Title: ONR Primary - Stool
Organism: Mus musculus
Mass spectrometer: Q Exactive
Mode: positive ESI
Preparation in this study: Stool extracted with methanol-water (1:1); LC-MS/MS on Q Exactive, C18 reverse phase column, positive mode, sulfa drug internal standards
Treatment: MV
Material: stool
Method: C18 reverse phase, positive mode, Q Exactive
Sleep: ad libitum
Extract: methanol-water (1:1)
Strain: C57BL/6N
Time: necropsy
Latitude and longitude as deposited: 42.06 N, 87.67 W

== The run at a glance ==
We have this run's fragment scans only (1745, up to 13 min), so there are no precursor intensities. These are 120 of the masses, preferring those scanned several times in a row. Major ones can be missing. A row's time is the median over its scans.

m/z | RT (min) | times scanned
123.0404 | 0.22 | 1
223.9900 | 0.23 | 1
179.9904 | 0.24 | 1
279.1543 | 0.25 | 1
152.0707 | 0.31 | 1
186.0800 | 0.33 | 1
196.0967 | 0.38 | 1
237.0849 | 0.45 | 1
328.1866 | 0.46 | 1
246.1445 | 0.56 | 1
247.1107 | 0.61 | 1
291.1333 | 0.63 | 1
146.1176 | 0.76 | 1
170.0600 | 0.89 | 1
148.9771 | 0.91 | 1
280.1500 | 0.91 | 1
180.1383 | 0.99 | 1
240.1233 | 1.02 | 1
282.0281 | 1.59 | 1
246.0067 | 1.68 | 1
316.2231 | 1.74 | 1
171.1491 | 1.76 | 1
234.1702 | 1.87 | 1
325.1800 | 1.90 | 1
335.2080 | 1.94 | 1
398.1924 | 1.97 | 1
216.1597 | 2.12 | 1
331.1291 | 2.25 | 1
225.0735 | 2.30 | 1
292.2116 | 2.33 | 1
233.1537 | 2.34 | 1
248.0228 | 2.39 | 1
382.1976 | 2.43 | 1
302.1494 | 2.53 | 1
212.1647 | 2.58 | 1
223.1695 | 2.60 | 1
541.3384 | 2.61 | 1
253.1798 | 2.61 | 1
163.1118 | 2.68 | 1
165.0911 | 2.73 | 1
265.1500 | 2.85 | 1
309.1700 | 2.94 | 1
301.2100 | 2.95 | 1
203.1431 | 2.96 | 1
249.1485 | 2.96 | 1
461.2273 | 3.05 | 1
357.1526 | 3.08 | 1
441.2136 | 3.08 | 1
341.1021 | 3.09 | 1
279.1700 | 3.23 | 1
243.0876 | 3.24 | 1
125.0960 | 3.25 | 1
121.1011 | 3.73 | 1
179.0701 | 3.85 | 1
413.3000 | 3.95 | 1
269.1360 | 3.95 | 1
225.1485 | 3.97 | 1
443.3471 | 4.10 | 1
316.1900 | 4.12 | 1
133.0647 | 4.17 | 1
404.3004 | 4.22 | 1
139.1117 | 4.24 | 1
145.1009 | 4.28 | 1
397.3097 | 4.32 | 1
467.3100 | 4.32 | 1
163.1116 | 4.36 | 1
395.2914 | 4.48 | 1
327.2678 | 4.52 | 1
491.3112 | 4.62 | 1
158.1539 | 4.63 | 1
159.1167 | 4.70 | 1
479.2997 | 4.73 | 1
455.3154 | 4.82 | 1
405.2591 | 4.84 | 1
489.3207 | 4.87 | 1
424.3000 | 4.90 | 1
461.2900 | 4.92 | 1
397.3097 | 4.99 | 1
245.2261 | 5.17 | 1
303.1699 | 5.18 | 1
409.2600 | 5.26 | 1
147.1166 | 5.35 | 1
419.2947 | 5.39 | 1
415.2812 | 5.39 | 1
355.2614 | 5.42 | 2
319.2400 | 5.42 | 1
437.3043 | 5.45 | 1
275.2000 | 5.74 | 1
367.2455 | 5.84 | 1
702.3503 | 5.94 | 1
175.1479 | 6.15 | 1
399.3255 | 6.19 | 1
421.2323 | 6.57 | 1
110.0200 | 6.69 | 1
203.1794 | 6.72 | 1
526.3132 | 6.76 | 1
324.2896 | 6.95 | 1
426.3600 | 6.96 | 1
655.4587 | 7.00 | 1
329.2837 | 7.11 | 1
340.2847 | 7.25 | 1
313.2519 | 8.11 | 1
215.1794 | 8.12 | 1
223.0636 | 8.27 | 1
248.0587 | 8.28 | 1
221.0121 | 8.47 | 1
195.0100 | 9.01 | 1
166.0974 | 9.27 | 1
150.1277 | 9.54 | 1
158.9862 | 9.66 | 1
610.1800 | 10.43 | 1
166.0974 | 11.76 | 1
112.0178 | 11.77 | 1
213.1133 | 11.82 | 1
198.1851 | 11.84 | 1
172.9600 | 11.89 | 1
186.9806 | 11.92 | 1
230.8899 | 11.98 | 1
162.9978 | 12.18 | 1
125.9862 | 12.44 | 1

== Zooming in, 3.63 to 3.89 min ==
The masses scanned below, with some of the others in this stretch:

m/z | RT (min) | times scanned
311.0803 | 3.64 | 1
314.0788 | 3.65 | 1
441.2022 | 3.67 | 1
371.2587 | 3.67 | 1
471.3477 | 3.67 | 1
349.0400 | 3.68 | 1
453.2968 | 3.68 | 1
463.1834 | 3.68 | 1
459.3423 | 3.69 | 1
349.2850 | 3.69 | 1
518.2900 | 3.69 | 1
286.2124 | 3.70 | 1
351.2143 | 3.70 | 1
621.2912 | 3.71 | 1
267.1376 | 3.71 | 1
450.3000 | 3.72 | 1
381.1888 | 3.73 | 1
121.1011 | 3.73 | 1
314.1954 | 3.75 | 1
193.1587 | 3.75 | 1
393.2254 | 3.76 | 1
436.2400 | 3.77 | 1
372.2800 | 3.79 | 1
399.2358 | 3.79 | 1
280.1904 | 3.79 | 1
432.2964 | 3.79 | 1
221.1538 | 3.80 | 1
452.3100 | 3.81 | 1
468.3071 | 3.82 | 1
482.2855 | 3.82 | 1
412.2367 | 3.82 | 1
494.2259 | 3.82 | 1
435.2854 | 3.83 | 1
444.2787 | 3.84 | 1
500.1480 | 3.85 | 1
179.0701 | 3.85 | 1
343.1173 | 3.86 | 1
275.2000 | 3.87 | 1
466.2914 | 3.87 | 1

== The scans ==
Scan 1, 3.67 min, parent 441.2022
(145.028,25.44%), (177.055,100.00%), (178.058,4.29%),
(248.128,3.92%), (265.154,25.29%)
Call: [M+H]+, C24H28N2O6, COc1cc(C=CC(=O)NCCCCNC(=O)C=Cc2ccc(O)c(OC)c2)ccc1O, Diferuloyl putrescine [level 2].
Peak assignments:
- 265.154 C14H21N2O3+ (*NCCCCNC(=O)C=Cc1ccc(O)c(OC)c1)
- 248.128 C14H18NO3+ (*CCCCNC(=O)C=Cc1ccc(O)c(OC)c1)
- 177.055 C10H9O3+ feruloyl acylium
- 145.028 C9H5O2+

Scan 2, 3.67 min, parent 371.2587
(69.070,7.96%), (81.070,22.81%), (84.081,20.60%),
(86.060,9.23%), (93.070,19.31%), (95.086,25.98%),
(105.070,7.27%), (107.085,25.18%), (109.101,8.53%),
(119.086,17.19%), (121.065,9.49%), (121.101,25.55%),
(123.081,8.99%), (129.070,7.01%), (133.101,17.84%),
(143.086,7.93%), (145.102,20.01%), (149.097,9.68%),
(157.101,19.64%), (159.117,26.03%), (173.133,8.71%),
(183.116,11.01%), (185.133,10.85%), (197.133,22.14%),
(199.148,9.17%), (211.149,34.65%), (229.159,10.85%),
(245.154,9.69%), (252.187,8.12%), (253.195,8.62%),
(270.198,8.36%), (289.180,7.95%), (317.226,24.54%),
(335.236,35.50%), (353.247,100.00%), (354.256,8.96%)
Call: Losses from the precursor: H2O to 353.247, 3 H2O to 317.226. Low-mass fragments fit 173.133 C13H17+, 159.117 C12H15+, 157.101 C12H13+, 149.097 C10H13O+, 145.102 C11H13+, 143.086 C11H11+, 133.101 C10H13+, 129.070 C10H9+, 123.081 C8H11O+, 121.101 C9H13+, 121.065 C8H9O+, 119.086 C9H11+, 109.101 C8H13+, 107.085 C8H11+, 105.070 C8H9+, 95.086 C7H11+, 93.070 C7H9+, 86.060 C4H8NO+, 84.081 C5H10N+, 81.070 C6H9+, 69.070 C5H9+.

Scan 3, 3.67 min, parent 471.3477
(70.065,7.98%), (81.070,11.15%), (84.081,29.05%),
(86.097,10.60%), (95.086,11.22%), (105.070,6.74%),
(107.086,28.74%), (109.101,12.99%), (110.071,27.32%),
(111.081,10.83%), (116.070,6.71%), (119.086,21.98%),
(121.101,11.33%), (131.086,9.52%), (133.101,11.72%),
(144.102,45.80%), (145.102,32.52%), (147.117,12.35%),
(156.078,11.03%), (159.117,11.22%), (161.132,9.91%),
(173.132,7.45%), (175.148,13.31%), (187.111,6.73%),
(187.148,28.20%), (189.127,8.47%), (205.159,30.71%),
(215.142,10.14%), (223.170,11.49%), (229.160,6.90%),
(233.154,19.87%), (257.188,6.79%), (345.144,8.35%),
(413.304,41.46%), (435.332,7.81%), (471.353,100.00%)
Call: Low-mass fragments fit 173.132 C13H17+, 161.132 C12H17+, 159.117 C12H15+, 147.117 C11H15+, 145.102 C11H13+, 133.101 C10H13+, 131.086 C10H11+, 121.101 C9H13+, 119.086 C9H11+, 116.070 C5H10NO2+, 111.081 C7H11O+, 110.071 C5H8N3+, 109.101 C8H13+, 107.086 C8H11+, 105.070 C8H9+, 95.086 C7H11+, 86.097 C5H12N+, 84.081 C5H10N+, 81.070 C6H9+, 70.065 C4H8N+.

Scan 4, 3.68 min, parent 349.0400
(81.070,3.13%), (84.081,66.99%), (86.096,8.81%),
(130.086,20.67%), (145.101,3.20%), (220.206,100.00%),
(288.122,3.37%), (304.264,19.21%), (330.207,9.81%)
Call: Low-mass fragments fit 130.086 C6H12NO2+, 86.096 C5H12N+, 84.081 C5H10N+.

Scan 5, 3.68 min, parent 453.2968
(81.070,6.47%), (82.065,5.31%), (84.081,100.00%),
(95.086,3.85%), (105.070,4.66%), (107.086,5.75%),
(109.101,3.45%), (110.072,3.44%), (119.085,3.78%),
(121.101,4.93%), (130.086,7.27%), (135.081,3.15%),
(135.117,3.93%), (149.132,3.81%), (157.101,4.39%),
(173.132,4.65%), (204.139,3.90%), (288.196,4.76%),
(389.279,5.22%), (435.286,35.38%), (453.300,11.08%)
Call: Ion formula probably C24H41N2O6+. Another ion of the same compound would help confirm this.
Peak assignments:
- 453.300 C24H41N2O6+ precursor
- 435.286 C24H39N2O5+
- 389.279 C23H37N2O3+
- 288.196 C18H26NO2+
- 173.132 C13H17+
- 157.101 C12H13+
- 130.086 C6H12NO2+
- 121.101 C9H13+
- 107.086 C8H11+
- 105.070 C8H9+
- 84.081 C5H10N+
- 82.065 C5H8N+
- 81.070 C6H9+

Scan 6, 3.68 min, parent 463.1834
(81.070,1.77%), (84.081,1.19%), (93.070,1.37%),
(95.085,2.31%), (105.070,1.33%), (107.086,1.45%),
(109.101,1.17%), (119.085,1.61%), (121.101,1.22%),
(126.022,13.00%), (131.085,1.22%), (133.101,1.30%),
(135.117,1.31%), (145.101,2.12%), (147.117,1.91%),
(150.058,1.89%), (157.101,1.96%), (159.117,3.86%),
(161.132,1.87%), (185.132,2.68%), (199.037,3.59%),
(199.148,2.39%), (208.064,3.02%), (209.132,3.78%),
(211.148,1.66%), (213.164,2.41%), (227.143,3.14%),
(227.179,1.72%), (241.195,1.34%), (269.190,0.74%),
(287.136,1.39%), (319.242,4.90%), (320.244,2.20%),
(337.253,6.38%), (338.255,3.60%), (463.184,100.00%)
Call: Comes out with scan 1, and together they fit one molecule, C24H28N2O6, as [M+H]+ there and [M+Na]+ here. [M+Na]+ of C24H28N2O6, probably Diferuloyl putrescine, COc1cc(C=CC(=O)NCCCCNC(=O)C=Cc2ccc(O)c(OC)c2)ccc1O. Class: Cinnamic acids and derivatives. Another ion of the same compound would help confirm this.
Peak assignments:
- 463.184 C24H28N2NaO6+ precursor
- 287.136 C14H20N2NaO3+
- 269.190 C19H25O+
- 241.195 C18H25+
- 227.179 C17H23+
- 227.143 C16H19O+
- 213.164 C16H21+
- 211.148 C16H19+
- 209.132 C16H17+
- 208.064 C13H8N2O+•
- 199.148 C15H19+
- 199.037 C10H8NaO3+
- 185.132 C14H17+
- 161.132 C12H17+
- 159.117 C12H15+
- 157.101 C12H13+
- 147.117 C11H15+
- 145.101 C11H13+
- 135.117 C10H15+
- 133.101 C10H13+
- 131.085 C10H11+
- 121.101 C9H13+
- 119.085 C9H11+
- 109.101 C8H13+
- 107.086 C8H11+
- 105.070 C8H9+
- 95.085 C7H11+
- 93.070 C7H9+
- 84.081 C5H10N+
- 81.070 C6H9+

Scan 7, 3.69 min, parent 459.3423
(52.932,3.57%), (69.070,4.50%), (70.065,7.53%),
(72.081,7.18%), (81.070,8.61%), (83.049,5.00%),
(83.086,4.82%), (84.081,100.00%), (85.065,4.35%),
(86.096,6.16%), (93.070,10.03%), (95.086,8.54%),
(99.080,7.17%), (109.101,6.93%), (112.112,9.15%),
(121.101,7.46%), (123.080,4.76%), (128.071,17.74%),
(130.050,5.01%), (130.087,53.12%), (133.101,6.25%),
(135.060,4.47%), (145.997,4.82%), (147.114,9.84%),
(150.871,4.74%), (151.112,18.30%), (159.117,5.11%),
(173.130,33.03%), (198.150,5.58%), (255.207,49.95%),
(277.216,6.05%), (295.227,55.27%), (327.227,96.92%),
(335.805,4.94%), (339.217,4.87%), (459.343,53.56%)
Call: Likely formula C24H46N2O6 ([M+H]+, ion C24H47N2O6+). Class: Carboxylic acids and derivatives.
Peak assignments:
- 459.343 C24H47N2O6+ precursor
- 327.227 C17H31N2O4+
- 295.227 C18H31O3+
- 255.207 C14H27N2O2+
- 159.117 C12H15+
- 151.112 C10H15O+
- 147.114 C6H15N2O2+
- 133.101 C10H13+
- 130.087 C6H12NO2+
- 130.050 C5H8NO3+
- 128.071 C6H10NO2+
- 123.080 C8H11O+
- 121.101 C9H13+
- 112.112 C7H14N+
- 109.101 C8H13+
- 99.080 C6H11O+
- 95.086 C7H11+
- 93.070 C7H9+
- 86.096 C5H12N+
- 85.065 C5H9O+
- 84.081 C5H10N+
- 83.086 C6H11+
- 83.049 C5H7O+
- 81.070 C6H9+
- 72.081 C4H10N+
- 70.065 C4H8N+
- 69.070 C5H9+

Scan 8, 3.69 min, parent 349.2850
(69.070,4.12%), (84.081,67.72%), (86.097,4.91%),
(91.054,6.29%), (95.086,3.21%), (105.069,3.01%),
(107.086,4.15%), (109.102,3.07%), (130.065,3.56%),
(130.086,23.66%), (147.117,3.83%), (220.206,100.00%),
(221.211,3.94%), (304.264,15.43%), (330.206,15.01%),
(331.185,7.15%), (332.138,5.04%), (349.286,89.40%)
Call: Losses from the precursor: CH3NO to 304.264. Low-mass fragments fit 130.086 C6H12NO2+, 91.054 C7H7+, 84.081 C5H10N+. Ranked ion formulas (unconfirmed): C21H37N2O2+ 0.42.

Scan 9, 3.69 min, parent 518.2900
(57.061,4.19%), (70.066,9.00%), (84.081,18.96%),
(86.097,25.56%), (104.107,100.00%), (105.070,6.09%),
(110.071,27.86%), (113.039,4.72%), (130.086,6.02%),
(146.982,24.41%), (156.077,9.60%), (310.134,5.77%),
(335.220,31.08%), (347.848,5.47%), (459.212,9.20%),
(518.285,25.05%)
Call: Low-mass fragments fit 130.086 C6H12NO2+, 110.071 C5H8N3+, 105.070 C8H9+, 104.107 C5H14NO+, 86.097 C5H12N+, 84.081 C5H10N+, 70.066 C4H8N+.

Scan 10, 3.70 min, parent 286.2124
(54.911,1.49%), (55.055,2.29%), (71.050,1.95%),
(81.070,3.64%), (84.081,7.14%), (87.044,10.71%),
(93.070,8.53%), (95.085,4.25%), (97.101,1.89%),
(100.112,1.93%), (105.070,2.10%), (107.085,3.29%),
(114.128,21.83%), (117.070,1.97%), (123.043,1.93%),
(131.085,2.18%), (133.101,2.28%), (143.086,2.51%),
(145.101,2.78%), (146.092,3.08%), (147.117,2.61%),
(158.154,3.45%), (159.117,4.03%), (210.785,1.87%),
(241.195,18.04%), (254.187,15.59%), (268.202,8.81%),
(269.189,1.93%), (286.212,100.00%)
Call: Losses from the precursor: H2O to 268.202, CH4O to 254.187. Low-mass fragments fit 146.092 C5H12N3O2+, 133.101 C10H13+, 114.128 C7H16N+, 107.085 C8H11+, 105.070 C8H9+, 100.112 C6H14N+, 97.101 C7H13+, 95.085 C7H11+, 93.070 C7H9+, 87.044 C4H7O2+, 84.081 C5H10N+, 81.070 C6H9+, 71.050 C4H7O+, 55.055 C4H7+.

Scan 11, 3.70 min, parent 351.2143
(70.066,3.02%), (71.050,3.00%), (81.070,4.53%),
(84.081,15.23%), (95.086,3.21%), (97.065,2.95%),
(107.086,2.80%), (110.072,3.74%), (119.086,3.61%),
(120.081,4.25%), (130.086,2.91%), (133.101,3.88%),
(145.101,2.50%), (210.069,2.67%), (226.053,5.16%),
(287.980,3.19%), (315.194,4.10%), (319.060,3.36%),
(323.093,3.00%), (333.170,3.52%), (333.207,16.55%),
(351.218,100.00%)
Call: Losses from the precursor: 2 H2O to 315.194. Low-mass fragments fit 145.101 C11H13+, 133.101 C10H13+, 130.086 C6H12NO2+, 120.081 C8H10N+, 119.086 C9H11+, 107.086 C8H11+, 97.065 C6H9O+, 95.086 C7H11+, 84.081 C5H10N+, 81.070 C6H9+, 71.050 C4H7O+, 70.066 C4H8N+.

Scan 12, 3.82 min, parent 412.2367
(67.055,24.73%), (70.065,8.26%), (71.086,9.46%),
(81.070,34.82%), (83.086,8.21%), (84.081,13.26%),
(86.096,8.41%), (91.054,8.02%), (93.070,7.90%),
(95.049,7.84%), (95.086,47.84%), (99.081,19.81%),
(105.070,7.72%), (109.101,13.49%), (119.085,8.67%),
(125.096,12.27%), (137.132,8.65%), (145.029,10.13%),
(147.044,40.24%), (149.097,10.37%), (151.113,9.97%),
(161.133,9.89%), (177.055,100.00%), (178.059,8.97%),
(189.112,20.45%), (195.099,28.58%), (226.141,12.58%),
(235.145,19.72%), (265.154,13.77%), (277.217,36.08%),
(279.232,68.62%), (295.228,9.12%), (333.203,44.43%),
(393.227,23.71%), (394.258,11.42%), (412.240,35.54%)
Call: Low-mass fragments fit 161.133 C12H17+, 149.097 C10H13O+, 137.132 C10H17+, 125.096 C8H13O+, 119.085 C9H11+, 109.101 C8H13+, 105.070 C8H9+, 99.081 C6H11O+, 95.086 C7H11+, 93.070 C7H9+, 91.054 C7H7+, 86.096 C5H12N+, 84.081 C5H10N+, 83.086 C6H11+, 81.070 C6H9+, 71.086 C5H11+, 70.065 C4H8N+, 67.055 C5H7+.

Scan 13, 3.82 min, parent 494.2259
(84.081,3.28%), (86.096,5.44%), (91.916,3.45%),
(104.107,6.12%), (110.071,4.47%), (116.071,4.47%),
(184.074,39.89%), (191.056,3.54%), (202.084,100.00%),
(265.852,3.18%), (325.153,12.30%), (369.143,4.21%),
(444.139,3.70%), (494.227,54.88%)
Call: Low-mass fragments fit 104.107 C5H14NO+, 86.096 C5H12N+.

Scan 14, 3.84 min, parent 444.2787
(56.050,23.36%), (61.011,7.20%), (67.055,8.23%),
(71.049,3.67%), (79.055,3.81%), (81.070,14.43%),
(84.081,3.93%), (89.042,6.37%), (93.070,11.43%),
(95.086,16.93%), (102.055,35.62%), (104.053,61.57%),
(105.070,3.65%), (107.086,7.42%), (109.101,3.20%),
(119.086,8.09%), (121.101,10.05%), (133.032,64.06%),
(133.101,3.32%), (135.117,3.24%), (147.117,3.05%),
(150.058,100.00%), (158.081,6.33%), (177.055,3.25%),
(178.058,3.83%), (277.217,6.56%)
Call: Low-mass fragments fit 158.081 C7H12NO3+, 121.101 C9H13+, 119.086 C9H11+, 107.086 C8H11+, 102.055 C4H8NO2+, 95.086 C7H11+, 93.070 C7H9+, 81.070 C6H9+, 67.055 C5H7+, 56.050 C3H6N+. Ranked ion formulas (unconfirmed): C23H42NO5S+ 0.36.

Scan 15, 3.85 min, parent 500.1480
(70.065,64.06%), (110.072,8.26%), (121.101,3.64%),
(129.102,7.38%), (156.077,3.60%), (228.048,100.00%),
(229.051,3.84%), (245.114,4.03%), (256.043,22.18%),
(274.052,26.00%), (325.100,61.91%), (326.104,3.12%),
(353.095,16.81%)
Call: Low-mass fragments fit 129.102 C6H13N2O+, 70.065 C4H8N+. Ranked ion formulas (unconfirmed): C24H26N3O7S+ 0.27.

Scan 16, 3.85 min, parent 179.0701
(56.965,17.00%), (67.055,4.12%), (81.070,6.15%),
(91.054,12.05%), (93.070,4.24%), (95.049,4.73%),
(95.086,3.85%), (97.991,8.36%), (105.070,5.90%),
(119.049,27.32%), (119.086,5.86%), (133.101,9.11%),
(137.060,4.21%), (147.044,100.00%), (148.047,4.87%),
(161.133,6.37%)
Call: [M+H]+ of C10H10O3; best candidate, uncertain: Methyl 4-hydroxycinnamate, COC(=O)C=Cc1ccc(O)cc1.
Structure candidates for C10H10O3 [M+H]+, most likely first:
- Methyl 4-hydroxycinnamate, COC(=O)C=Cc1ccc(O)cc1, p=0.64
- methyl (2E)-3-(3-hydroxyphenyl)acrylate, COC(=O)C=Cc1cccc(O)c1, p=0.04
- not listed, p=0.32
Peak assignments:
- 147.044 C9H7O2+
- 137.060 C8H9O2+
- 119.049 C8H7O+
- 105.070 C8H9+
- 95.049 C6H7O+
- 93.070 C7H9+
- 91.054 C7H7+
- 81.070 C6H9+
- 67.055 C5H7+

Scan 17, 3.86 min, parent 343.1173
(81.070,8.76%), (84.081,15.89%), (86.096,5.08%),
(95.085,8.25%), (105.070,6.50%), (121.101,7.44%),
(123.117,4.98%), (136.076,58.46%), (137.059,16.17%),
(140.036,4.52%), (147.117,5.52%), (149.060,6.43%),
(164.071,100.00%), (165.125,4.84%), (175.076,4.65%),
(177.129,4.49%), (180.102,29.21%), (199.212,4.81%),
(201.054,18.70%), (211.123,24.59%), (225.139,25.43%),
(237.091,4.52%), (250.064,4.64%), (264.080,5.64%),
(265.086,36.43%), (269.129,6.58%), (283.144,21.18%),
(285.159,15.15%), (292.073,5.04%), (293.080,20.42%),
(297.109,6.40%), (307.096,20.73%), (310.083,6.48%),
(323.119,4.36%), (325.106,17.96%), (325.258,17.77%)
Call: Losses from the precursor: H2O to 325.106, 2 H2O to 307.096. Low-mass fragments fit 147.117 C11H15+, 136.076 C8H10NO+, 121.101 C9H13+, 105.070 C8H9+, 95.085 C7H11+, 86.096 C5H12N+, 84.081 C5H10N+, 81.070 C6H9+.

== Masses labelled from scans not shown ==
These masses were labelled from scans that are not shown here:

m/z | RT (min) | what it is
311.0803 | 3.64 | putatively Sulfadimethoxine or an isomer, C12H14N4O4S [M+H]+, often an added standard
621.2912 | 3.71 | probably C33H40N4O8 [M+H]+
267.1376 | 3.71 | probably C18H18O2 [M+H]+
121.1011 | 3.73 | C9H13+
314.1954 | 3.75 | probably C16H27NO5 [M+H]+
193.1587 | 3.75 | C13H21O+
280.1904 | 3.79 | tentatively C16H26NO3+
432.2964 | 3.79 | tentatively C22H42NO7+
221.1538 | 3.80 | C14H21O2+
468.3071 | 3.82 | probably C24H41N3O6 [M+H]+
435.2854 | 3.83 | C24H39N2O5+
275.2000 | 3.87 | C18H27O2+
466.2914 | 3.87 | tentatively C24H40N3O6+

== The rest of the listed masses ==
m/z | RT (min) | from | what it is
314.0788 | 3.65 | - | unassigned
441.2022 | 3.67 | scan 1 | putatively Diferuloyl putrescine, C24H28N2O6 [M+H]+
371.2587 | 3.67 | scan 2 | unassigned
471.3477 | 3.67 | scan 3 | unassigned
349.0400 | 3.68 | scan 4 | unassigned
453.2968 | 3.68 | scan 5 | tentatively C24H41N2O6+
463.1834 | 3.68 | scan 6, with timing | probably [M+Na]+ of the molecule that gives 441.2022 (putatively Diferuloyl putrescine)
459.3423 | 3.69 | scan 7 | probably C24H46N2O6 [M+H]+
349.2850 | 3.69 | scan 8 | unassigned
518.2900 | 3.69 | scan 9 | unassigned
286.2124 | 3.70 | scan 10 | unassigned
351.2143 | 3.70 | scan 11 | unassigned
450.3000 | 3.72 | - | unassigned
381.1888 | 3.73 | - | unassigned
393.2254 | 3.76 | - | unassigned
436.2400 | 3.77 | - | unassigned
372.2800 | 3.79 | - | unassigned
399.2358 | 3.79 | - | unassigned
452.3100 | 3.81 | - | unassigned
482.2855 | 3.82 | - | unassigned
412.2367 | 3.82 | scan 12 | unassigned
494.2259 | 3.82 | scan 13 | unassigned
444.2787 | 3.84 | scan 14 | unassigned
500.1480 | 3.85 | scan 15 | unassigned
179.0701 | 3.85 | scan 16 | tentatively Methyl 4-hydroxycinnamate, C10H10O3 [M+H]+
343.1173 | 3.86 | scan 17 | unassigned

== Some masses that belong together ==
- At 3.67 min, 2 masses probably come from one molecule, putatively Diferuloyl putrescine (C24H28N2O6): 441.2022 [M+H]+ and 463.1834 [M+Na]+.